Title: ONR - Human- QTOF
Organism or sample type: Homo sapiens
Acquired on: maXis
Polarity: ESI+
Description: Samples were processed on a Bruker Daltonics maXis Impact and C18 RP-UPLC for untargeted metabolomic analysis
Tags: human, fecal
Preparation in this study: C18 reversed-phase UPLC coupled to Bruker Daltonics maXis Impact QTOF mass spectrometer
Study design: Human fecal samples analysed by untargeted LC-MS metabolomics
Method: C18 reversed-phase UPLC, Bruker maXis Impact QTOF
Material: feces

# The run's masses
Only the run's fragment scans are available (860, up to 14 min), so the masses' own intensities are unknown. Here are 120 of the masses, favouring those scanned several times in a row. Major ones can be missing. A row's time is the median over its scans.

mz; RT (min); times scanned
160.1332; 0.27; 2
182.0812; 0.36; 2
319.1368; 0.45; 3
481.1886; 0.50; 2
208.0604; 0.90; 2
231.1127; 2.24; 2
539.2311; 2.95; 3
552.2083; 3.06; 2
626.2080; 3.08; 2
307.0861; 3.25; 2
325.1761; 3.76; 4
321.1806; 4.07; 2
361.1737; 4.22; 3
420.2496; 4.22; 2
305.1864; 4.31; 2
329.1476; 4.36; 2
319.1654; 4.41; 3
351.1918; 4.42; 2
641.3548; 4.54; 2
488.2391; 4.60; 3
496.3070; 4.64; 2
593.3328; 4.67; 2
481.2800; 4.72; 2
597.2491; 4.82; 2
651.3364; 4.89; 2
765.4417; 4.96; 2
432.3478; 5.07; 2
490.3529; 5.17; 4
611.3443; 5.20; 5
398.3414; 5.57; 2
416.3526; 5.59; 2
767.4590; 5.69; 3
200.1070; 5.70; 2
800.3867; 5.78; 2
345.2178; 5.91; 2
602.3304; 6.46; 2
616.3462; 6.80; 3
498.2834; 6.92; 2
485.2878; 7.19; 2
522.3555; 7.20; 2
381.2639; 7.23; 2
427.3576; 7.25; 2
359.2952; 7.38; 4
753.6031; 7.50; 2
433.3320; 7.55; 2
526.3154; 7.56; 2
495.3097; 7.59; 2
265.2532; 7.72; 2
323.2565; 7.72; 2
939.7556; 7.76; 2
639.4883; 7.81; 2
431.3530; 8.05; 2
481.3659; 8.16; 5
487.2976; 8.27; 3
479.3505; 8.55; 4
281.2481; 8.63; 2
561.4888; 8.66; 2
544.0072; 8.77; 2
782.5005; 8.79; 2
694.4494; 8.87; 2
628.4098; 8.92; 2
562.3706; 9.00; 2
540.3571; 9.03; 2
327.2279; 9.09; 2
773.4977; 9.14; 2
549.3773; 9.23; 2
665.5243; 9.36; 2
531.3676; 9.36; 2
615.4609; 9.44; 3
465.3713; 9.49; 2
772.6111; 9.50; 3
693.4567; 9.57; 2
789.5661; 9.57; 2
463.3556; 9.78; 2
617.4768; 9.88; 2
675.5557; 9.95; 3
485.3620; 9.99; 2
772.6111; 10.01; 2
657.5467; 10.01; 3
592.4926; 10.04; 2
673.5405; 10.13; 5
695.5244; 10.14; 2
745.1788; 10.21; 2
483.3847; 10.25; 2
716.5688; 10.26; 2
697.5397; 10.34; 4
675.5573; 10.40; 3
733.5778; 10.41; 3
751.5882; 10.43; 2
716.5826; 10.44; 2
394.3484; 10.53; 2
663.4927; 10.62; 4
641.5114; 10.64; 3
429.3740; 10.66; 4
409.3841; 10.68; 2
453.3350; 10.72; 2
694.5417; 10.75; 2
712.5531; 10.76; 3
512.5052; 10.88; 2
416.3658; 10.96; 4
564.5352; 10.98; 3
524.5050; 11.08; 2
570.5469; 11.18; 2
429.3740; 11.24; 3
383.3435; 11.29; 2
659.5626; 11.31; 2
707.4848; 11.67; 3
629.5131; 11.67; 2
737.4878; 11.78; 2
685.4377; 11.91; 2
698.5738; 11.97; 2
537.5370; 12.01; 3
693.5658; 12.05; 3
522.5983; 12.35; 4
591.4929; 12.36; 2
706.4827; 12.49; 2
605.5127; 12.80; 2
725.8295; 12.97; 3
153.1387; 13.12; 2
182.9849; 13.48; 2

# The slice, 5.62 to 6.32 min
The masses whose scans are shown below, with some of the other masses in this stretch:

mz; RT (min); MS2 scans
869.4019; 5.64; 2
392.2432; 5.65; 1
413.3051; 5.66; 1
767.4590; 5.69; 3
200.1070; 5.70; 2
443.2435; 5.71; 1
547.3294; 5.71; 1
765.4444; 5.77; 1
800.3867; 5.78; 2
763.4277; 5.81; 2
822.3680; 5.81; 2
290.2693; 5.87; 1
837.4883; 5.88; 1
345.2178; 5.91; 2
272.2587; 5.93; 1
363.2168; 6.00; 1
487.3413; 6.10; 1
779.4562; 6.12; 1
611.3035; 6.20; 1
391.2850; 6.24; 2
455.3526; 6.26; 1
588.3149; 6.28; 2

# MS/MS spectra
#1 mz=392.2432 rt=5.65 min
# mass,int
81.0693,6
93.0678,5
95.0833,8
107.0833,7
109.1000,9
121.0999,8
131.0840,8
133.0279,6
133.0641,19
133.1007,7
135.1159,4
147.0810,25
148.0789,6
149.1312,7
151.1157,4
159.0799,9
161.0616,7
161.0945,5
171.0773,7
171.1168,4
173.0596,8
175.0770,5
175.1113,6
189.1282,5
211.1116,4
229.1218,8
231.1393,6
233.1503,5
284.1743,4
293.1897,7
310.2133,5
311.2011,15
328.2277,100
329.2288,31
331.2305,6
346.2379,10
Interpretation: The ion is C22H34NO5+. Confidence 0.95.
Peaks: 81.0693 C6H9+ | 133.0279 C8H5O2+ | 133.0641 C9H9O+ | 133.1007 C10H13+ | 147.0810 C10H11O+ | 159.0799 C11H11O+ | 171.1168 C13H15+ | 173.0596 C11H9O2+ | 175.1113 C12H15O+ | 189.1282 C13H17O+ | 211.1116 C15H15O+ | 229.1218 C15H17O2+ | 231.1393 C15H19O2+ | 293.1897 C21H25O+ | 311.2011 C21H27O2+ | 328.2277 C21H30NO2+ loss of CH2O2 + H2O | 346.2379 C21H32NO3+ loss of CH2O2

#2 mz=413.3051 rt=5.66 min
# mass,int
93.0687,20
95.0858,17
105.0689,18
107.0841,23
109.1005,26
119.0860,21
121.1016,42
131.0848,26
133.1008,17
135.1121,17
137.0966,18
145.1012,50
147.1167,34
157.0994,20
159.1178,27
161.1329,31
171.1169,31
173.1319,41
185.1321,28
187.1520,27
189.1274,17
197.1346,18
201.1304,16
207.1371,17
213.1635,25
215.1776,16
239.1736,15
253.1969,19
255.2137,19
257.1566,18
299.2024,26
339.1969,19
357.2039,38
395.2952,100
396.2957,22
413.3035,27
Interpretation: The ion is C27H41O3+. Confidence 1.00.
Peaks: 95.0858 C7H11+ | 109.1005 C8H13+ | 119.0860 C9H11+ | 121.1016 C9H13+ | 131.0848 C10H11+ | 133.1008 C10H13+ | 137.0966 C9H13O+ | 145.1012 C11H13+ | 147.1167 C11H15+ | 159.1178 C12H15+ | 161.1329 C12H17+ | 171.1169 C13H15+ | 173.1319 C13H17+ | 185.1321 C14H17+ | 189.1274 C13H17O+ | 213.1635 C16H21+ | 299.2024 C20H27O2+ | 395.2952 C27H39O2+ loss of H2O | 413.3035 precursor

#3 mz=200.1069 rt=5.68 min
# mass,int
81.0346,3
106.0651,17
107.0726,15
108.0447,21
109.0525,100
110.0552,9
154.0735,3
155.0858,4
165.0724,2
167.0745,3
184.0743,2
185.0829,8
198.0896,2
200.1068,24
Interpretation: Tentatively 3-(4-methylanilino)phenol, Cc1ccc(Nc2cccc(O)c2)cc1 or a related isomer (C13H13NO, [M+H]+). Confidence 0.50.
Peaks: 106.0651 C7H8N+ loss of C6H6O | 107.0726 C7H9N+• | 108.0447 C6H6NO+ loss of C7H8 | 109.0525 C6H7NO+• | 155.0858 C12H11+ loss of CH3NO | 200.1068 precursor

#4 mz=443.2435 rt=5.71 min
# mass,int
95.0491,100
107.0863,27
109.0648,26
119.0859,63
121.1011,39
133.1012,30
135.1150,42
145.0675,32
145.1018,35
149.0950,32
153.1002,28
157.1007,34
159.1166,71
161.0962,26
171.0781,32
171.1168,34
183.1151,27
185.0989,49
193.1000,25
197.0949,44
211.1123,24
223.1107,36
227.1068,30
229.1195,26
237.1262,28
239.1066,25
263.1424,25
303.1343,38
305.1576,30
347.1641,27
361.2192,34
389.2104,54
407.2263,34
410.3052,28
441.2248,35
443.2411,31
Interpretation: The ion is C26H35O6+. Confidence 0.94.
Peaks: 95.0491 C6H7O+ | 107.0863 C8H11+ | 109.0648 C7H9O+ | 119.0859 C9H11+ | 121.1011 C9H13+ | 133.1012 C10H13+ | 145.1018 C11H13+ | 157.1007 C12H13+ | 159.1166 C12H15+ | 161.0962 C11H13O+ | 171.1168 C13H15+ | 211.1123 C15H15O+ | 227.1068 C15H15O2+ | 239.1066 C16H15O2+ | 263.1424 C19H19O+ | 347.1641 C23H23O3+ | 389.2104 C26H29O3+ loss of 3 H2O | 443.2411 precursor

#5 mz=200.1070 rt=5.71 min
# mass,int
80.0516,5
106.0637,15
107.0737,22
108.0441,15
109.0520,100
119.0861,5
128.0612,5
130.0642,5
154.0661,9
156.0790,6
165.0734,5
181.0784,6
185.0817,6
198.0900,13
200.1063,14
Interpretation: C13H14NO+; most likely C13H13NO as [M+H]+. No structure assigned. Confidence 0.96. Class: Benzene and substituted derivatives.
Peaks: 107.0737 C7H9N+• | 108.0441 C6H6NO+ loss of C7H8 | 109.0520 C6H7NO+• | 119.0861 C9H11+ loss of C4H3NO | 154.0661 C11H8N+ loss of C2H6O | 200.1063 precursor

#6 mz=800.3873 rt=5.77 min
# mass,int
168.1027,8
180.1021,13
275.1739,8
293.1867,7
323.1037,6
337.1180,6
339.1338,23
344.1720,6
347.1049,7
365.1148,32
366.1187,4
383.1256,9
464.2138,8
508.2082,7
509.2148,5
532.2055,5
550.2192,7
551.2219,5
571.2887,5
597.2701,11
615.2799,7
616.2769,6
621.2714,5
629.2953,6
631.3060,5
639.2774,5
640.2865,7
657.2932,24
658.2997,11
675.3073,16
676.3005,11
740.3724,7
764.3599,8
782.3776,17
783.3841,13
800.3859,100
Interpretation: Losses from the precursor: H2O to 782.3776. Fragments with one fitting formula: 168.1027 C9H14NO2+.

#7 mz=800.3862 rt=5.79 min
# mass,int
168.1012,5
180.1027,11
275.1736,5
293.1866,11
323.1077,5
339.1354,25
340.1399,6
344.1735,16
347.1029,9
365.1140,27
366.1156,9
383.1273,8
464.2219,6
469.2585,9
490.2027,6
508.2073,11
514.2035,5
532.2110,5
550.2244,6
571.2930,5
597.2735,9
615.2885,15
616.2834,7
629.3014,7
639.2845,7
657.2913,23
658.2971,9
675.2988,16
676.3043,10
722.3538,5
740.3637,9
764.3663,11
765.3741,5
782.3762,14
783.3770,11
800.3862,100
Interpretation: Losses from the precursor: H2O to 782.3762, 2 H2O to 764.3663, C2H4O2 to 740.3637.

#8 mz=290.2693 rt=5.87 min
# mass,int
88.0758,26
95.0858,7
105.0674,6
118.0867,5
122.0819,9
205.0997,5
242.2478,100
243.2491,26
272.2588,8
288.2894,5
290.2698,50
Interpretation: C16H36NO3+; most likely C16H35NO3 as [M+H]+. No structure assigned. Confidence 0.81. Class: Organonitrogen compounds.
Ranked candidates for C16H35NO3 [M+H]+: N,N-bis(2-hydroxyethyl)dodecan-1-amine oxide, CCCCCCCCCCCC[N+]([O-])(CCO)CCO, p=46% | none of these, p=54%
Peaks: 88.0758 C4H10NO+ | 95.0858 C7H11+ | 118.0867 C5H12NO2+ | 122.0819 C4H12NO3+ | 242.2478 C15H32NO+ loss of CH4O2 | 272.2588 C16H34NO2+ loss of H2O | 290.2698 precursor

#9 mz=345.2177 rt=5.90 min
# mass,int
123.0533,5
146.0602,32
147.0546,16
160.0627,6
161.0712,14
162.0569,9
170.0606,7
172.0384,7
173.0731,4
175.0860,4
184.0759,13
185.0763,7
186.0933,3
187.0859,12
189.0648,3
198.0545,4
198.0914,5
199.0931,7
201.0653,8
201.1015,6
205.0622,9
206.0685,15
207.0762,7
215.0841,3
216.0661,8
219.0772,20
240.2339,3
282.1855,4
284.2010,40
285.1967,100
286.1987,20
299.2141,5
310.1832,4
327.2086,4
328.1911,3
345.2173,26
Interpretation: C20H29N2O3+; most likely C20H28N2O3 as [M+H]+. No structure assigned. Confidence 0.85.
Peaks: 146.0602 C9H8NO+ | 147.0546 C8H7N2O+ | 161.0712 C9H9N2O+ | 170.0606 C11H8NO+ | 184.0759 C12H10NO+ | 187.0859 C11H11N2O+ | 198.0914 C13H12NO+ | 201.0653 C11H9N2O2+ | 201.1015 C12H13N2O+ | 206.0685 C10H10N2O3+• | 207.0762 C10H11N2O3+ | 216.0661 C12H10NO3+ | 219.0772 C11H11N2O3+ | 282.1855 C19H24NO+ loss of CH5NO2 | 284.2010 C19H26NO+ loss of CH3NO2 | 285.1967 C18H25N2O+ loss of C2H4O2 | 345.2173 precursor

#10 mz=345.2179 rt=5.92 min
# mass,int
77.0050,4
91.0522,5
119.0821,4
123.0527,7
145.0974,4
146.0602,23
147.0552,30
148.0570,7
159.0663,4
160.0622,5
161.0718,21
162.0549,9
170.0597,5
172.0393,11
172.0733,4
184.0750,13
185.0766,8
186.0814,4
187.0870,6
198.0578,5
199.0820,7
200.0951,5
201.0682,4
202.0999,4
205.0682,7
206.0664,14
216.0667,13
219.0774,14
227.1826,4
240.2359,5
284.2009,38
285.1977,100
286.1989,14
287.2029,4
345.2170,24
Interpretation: C20H29N2O3+; most likely C20H28N2O3 as [M+H]+. No structure assigned. Confidence 0.83.
Peaks: 146.0602 C9H8NO+ | 147.0552 C8H7N2O+ | 161.0718 C9H9N2O+ | 162.0549 C9H8NO2+ | 170.0597 C11H8NO+ | 172.0393 C10H6NO2+ | 184.0750 C12H10NO+ | 187.0870 C11H11N2O+ | 216.0667 C12H10NO3+ | 219.0774 C11H11N2O3+ | 284.2009 C19H26NO+ loss of CH3NO2 | 285.1977 C18H25N2O+ loss of C2H4O2 | 345.2170 precursor

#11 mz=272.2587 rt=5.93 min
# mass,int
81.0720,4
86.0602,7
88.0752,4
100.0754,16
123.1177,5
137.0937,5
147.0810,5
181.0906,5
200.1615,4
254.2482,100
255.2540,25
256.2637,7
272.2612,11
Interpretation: C16H34NO2+; most likely C16H33NO2 as [M+H]+. No structure assigned. Confidence 0.79.
Ranked candidates for C16H33NO2 [M+H]+: CCCCCCCCCCCCN1CCOC(O)C1 (in silico), p=11% | none of these, p=89%
Peaks: 86.0602 C4H8NO+ | 88.0752 C4H10NO+ | 100.0754 C5H10NO+ | 123.1177 C9H15+ | 254.2482 C16H32NO+ loss of H2O | 272.2612 precursor

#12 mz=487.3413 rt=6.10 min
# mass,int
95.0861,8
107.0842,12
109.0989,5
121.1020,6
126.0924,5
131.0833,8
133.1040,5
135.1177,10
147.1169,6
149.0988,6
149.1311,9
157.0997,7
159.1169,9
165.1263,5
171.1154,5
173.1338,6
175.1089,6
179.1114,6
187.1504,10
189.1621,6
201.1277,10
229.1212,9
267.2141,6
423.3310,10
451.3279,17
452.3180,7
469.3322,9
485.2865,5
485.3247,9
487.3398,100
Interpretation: The ion is C30H47O5+.

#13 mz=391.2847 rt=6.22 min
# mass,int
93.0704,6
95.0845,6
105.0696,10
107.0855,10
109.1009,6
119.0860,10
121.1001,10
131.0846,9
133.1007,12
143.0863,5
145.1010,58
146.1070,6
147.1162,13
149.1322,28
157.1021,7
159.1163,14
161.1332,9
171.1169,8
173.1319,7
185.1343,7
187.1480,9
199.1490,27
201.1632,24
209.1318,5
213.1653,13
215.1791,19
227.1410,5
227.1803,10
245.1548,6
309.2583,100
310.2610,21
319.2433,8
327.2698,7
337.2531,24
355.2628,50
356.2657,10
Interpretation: Level 2: 12-Ketolithocholic acid | C24H38O4 | [M+H]+ | CC(CCC(=O)O)C1CCC2C3CCC4CC(O)CCC4(C)C3CC(=O)C12C.
Peaks: 93.0704 C7H9+ | 105.0696 C8H9+ | 107.0855 C8H11+ | 109.1009 C8H13+ | 119.0860 C9H11+ | 133.1007 C10H13+ | 145.1010 C11H13+ | 147.1162 C11H15+ | 149.1322 C11H17+ | 157.1021 C12H13+ | 159.1163 C12H15+ | 161.1332 C12H17+ | 171.1169 C13H15+ | 173.1319 C13H17+ | 187.1480 C14H19+ | 199.1490 C15H19+ | 201.1632 C15H21+ | 209.1318 C16H17+ | 215.1791 C16H23+ | 227.1803 C17H23+ | 245.1548 C16H21O2+ | 309.2583 C23H33+ | 319.2433 C24H31+ | 327.2698 C23H35O+ loss of CH2O2 + H2O | 337.2531 C24H33O+ loss of 3 H2O | 355.2628 C24H35O2+ loss of 2 H2O

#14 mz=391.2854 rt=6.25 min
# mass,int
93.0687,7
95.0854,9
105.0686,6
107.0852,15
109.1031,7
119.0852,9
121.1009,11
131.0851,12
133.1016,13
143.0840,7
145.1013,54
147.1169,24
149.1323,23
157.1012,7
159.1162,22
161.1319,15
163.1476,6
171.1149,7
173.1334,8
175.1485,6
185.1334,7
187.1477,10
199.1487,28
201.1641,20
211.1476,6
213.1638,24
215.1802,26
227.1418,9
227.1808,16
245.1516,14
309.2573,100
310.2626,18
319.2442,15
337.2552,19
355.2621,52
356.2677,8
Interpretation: [M+H]+, C24H38O4, C12(C)CCC(O)CC1CCC1C2CC(=O)C2(C)C(C(C)CCC(=O)O)CCC12, 12-Ketolithocholic acid [level 2].
Peaks: 95.0854 C7H11+ | 107.0852 C8H11+ | 119.0852 C9H11+ | 121.1009 C9H13+ | 131.0851 C10H11+ | 133.1016 C10H13+ | 145.1013 C11H13+ | 147.1169 C11H15+ | 149.1323 C11H17+ | 157.1012 C12H13+ | 159.1162 C12H15+ | 161.1319 C12H17+ | 163.1476 C12H19+ | 173.1334 C13H17+ | 175.1485 C13H19+ | 185.1334 C14H17+ | 187.1477 C14H19+ | 199.1487 C15H19+ | 201.1641 C15H21+ | 213.1638 C16H21+ | 215.1802 C16H23+ | 227.1808 C17H23+ | 309.2573 C23H33+ | 355.2621 C24H35O2+ loss of 2 H2O

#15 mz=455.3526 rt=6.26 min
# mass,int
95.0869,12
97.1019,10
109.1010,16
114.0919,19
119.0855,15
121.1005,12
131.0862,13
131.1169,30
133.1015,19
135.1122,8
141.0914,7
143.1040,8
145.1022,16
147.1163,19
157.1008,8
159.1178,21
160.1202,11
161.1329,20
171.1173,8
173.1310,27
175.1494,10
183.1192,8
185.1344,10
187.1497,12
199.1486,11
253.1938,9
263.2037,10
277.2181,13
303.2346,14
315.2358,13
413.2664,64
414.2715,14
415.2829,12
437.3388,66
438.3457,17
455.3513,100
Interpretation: The ion is C30H47O3+.

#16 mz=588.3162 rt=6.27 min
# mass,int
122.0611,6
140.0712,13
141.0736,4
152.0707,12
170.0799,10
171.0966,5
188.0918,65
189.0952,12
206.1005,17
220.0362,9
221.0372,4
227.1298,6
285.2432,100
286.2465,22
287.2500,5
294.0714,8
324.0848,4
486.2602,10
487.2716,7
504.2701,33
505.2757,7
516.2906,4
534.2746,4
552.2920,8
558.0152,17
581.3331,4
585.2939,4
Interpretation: Tentative composition C25H51NO12P+. Confidence 0.70.
Peaks: 122.0611 C7H8NO+ | 140.0712 C7H10NO2+ | 152.0707 C8H10NO2+ | 188.0918 C8H14NO4+ | 220.0362 C7H11NO5P+ | 285.2432 C17H33O3+ | 552.2920 C25H47NO10P+ loss of 2 H2O

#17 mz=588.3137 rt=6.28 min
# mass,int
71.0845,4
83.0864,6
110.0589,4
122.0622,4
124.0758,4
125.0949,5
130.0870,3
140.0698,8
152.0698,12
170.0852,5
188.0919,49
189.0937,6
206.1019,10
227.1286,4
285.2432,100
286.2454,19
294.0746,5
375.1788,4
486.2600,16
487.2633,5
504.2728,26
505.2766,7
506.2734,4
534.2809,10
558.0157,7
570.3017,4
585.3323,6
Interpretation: Tentative composition C25H51NO12P+. Confidence 0.70.
Peaks: 83.0864 C6H11+ | 124.0758 C7H10NO+ | 140.0698 C7H10NO2+ | 152.0698 C8H10NO2+ | 188.0919 C8H14NO4+ | 206.1019 C8H16NO5+ | 285.2432 C17H33O3+ | 294.0746 C10H17NO7P+ | 375.1788 C14H32O9P+ | 504.2728 C24H43NO8P+

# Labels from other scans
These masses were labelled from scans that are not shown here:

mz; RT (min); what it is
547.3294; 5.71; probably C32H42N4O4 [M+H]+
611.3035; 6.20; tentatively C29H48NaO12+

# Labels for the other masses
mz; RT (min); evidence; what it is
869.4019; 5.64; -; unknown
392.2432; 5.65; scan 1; C22H34NO5+
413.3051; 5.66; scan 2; C27H41O3+
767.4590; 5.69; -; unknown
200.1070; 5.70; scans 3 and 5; tentatively 3-(4-methylanilino)phenol or an isomer, C13H13NO [M+H]+
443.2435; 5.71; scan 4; C26H35O6+
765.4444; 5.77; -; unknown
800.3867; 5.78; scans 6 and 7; unknown
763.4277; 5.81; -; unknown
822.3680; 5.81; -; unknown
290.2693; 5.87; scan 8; probably C16H35NO3 [M+H]+
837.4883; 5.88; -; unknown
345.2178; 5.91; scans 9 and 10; probably C20H28N2O3 [M+H]+
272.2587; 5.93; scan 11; probably C16H33NO2 [M+H]+
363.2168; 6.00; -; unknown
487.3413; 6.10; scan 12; probably C30H47O5+
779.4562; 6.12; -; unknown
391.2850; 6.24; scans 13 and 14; putatively 12-Ketolithocholic acid, C24H38O4 [M+H]+
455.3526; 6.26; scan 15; probably C30H47O3+
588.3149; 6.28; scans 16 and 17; tentatively C25H51NO12P+